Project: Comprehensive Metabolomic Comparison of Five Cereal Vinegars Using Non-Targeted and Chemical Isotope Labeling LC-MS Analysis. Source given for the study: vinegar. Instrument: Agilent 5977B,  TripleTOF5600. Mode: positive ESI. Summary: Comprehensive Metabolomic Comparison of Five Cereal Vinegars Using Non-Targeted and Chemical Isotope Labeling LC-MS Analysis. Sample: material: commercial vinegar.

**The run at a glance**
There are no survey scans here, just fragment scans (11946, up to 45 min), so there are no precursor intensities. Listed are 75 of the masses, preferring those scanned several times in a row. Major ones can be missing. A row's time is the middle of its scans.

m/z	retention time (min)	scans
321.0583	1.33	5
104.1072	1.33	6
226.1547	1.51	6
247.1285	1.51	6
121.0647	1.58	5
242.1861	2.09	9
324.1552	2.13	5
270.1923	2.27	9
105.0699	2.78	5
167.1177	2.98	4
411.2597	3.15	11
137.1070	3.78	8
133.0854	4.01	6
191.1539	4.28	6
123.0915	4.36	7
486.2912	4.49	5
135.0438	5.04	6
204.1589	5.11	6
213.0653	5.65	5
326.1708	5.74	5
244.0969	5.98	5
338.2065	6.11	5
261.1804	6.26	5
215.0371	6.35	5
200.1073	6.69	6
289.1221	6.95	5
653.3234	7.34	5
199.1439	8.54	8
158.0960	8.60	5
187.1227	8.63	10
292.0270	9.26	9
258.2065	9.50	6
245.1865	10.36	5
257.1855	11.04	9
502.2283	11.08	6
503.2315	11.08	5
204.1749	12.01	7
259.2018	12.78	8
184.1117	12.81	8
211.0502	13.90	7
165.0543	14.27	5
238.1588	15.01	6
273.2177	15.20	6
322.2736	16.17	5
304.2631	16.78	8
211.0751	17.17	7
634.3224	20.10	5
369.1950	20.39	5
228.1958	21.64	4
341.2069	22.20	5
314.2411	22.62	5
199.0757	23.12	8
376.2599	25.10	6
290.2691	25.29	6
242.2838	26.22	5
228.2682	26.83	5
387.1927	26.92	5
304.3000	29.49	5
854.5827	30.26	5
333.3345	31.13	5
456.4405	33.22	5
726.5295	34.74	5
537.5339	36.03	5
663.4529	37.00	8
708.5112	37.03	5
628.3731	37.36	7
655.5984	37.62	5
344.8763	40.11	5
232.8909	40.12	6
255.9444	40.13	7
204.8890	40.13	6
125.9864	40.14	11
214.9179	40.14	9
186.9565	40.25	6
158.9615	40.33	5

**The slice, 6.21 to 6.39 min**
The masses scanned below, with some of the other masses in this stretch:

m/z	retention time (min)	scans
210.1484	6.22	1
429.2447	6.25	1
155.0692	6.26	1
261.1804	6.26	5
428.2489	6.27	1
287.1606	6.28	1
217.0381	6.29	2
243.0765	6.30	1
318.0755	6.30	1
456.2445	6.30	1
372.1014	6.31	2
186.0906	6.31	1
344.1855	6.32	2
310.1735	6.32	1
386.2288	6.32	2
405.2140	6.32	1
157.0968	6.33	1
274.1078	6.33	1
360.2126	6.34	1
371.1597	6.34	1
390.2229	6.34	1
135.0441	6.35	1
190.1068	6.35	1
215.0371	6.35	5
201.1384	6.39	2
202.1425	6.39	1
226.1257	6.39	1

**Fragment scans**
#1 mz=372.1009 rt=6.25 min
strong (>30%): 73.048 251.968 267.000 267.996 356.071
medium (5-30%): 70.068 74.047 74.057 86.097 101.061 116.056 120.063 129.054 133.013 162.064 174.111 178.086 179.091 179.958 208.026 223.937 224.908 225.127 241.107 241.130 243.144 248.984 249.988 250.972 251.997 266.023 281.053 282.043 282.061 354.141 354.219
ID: Formula candidates: C18H18N3O4S+, score 0.28. By mass alone: 86.097 C5H12N+.

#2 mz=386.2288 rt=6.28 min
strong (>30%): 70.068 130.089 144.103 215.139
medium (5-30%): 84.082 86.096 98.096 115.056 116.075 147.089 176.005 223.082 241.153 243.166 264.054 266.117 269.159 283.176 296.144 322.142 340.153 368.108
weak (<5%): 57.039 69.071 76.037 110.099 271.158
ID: Tentative composition C18H32N3O6+.

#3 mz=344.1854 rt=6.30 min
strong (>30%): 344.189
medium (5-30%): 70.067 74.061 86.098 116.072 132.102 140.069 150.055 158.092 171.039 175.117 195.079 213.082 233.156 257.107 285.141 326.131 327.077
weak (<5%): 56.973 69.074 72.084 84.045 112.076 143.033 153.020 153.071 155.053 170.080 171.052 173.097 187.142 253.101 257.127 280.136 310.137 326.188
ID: Tentative composition C20H26NO4+.

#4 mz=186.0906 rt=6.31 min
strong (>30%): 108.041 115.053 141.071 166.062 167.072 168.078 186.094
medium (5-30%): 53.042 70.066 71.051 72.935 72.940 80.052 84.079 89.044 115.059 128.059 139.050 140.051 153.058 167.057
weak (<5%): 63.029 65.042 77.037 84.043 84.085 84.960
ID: Precursor loses CH3NO to 141.071. By mass alone: 141.071 C11H9+, 70.066 C4H8N+.

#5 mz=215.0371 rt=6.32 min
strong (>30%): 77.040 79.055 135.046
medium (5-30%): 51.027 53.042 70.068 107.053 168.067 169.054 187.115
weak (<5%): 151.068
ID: By mass alone: 168.067 C8H10NO3+, 79.055 C6H7+.

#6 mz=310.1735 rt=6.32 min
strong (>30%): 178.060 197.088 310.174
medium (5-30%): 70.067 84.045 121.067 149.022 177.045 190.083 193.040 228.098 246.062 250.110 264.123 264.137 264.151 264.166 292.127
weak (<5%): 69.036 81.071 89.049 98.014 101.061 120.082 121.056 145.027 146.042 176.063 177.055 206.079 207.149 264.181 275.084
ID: The ion is C13H25N3NaO4+. Another ion of the same compound would help confirm this.

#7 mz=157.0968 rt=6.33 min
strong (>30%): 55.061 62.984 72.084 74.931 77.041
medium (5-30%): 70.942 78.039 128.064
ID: Tentative composition C7H13N2O2+. Possibly formed in the source. Much of the strong signal is not assigned to this ion.

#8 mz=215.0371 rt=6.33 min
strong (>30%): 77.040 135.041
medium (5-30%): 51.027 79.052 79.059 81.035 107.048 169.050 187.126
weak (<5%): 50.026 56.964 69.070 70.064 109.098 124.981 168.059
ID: Tentative composition C9H11O4S+. This spectrum alone may not be enough to confirm it.

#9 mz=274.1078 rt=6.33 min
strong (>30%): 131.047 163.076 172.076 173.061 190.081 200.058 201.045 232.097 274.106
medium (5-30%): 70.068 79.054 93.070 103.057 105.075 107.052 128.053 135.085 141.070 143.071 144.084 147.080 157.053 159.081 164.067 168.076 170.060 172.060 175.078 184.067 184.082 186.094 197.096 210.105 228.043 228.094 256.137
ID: Ion C15H16NO4+, likely [M+H]+ of C15H15NO4; structure open.

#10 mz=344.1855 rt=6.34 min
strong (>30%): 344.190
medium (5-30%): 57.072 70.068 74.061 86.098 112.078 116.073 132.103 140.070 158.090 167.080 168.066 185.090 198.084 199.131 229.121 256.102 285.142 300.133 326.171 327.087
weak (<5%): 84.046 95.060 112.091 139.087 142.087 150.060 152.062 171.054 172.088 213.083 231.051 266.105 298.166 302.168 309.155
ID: By mass alone: 132.103 C6H14NO2+, 74.061 C3H8NO+.

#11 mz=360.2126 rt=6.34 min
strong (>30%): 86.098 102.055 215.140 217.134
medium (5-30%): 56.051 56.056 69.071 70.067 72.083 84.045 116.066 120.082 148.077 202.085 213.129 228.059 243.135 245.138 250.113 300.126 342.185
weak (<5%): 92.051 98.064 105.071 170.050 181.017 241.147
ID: Tentative composition C16H30N3O6+. Estimated probability 0.57.
Candidates for C16H29N3O6 [M+H]+, with the chance of each: Leu-Glu-Val, CC(C)CC(N)C(=O)NC(CCC(=O)O)C(=O)NC(C(=O)O)C(C)C: 15% | Glu-Ile-Val, CCC(C)C(NC(=O)C(N)CCC(=O)O)C(=O)NC(C(=O)O)C(C)C: 11% | Ile-Glu-Val, CCC(C)C(N)C(=O)NC(CCC(=O)O)C(=O)NC(C(=O)O)C(C)C: 8% | Glu-Leu-Val, CC(C)CC(NC(=O)C(N)CCC(=O)O)C(=O)NC(C(=O)O)C(C)C: 6% | other: 60%
Peak assignments: m/z 56.051 C3H6N+ | m/z 69.071 C5H9+ | m/z 84.045 C4H6NO+ | m/z 102.055 C4H8NO2+ | m/z 120.082 C8H10N+ | m/z 148.077 C9H10NO+ | m/z 213.129 C15H17O+ | m/z 215.140 C10H19N2O3+ | m/z 217.134 C13H17N2O+ | m/z 243.135 C11H19N2O4+

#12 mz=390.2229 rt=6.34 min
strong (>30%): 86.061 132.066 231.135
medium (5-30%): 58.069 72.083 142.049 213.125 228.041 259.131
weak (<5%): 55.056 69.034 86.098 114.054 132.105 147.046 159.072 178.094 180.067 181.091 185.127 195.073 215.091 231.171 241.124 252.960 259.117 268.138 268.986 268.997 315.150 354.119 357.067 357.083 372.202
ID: Ion C17H32N3O7+, likely [M+H]+ of C17H31N3O7; structure open. Estimated probability 0.95.
Peak assignments: m/z 86.061 C4H8NO+ | m/z 86.098 C5H12N+ | m/z 132.066 C5H10NO3+ | m/z 142.049 C6H8NO3+ | m/z 213.125 C10H17N2O3+ | m/z 231.135 C10H19N2O4+ | m/z 259.131 C11H19N2O5+

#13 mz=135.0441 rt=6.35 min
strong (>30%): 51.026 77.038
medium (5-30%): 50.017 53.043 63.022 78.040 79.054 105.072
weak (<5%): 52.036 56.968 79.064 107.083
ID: Ion C8H7O2+, likely [M+H]+ of C8H6O2; structure open. Estimated probability 0.78.
Peak assignments: m/z 63.022 C5H3+ (C3H4O2 lost) | m/z 77.038 C6H5+ (C2H2O2 lost) | m/z 79.054 C6H7+ (C2O2 lost)

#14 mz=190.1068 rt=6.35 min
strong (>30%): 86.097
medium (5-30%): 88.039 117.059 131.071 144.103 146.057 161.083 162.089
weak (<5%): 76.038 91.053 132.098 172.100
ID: The ion is C8H16NO4+. Estimated probability 0.99. Class: Carboxylic acids and derivatives.
Peak assignments: m/z 86.097 C5H12N+ | m/z 88.039 C3H6NO2+ | m/z 131.071 C6H11O3+ (C2H5NO lost) | m/z 144.103 C7H14NO2+ (CH2O2 lost)

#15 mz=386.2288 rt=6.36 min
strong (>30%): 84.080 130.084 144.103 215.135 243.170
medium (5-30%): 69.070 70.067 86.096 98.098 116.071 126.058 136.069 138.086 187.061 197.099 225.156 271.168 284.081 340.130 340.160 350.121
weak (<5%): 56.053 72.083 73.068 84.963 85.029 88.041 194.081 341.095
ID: Tentative composition C18H32N3O6+. This scan alone may not settle the call.

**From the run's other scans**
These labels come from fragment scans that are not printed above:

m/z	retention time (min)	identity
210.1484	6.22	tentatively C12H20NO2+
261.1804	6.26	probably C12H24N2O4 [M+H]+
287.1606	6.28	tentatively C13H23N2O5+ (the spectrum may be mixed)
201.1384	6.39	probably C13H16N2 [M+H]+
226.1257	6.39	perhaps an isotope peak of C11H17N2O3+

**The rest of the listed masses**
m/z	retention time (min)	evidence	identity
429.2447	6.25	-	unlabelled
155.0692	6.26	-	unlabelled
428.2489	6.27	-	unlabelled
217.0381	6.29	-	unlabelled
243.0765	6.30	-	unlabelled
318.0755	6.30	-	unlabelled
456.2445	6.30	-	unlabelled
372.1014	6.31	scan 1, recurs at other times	unlabelled (perhaps background, or a peak's tail)
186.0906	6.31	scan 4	unlabelled
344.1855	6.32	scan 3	tentatively C20H26NO4+
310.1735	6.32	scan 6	probably C13H25N3NaO4+
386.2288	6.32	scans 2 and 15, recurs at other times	tentatively C18H32N3O6+ (perhaps background, or a peak's tail)
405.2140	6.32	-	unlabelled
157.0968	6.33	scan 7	tentatively C7H13N2O2+ (the spectrum may be mixed)
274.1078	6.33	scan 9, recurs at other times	probably C15H15NO4 [M+H]+ (perhaps background, or a peak's tail)
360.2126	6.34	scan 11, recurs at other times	tentatively C16H30N3O6+ (perhaps background, or a peak's tail)
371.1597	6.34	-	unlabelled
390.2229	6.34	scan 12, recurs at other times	probably C17H31N3O7 [M+H]+ (perhaps background, or a peak's tail)
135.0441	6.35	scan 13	probably C8H6O2 [M+H]+
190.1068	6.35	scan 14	C8H16NO4+
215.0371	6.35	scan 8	tentatively C9H11O4S+
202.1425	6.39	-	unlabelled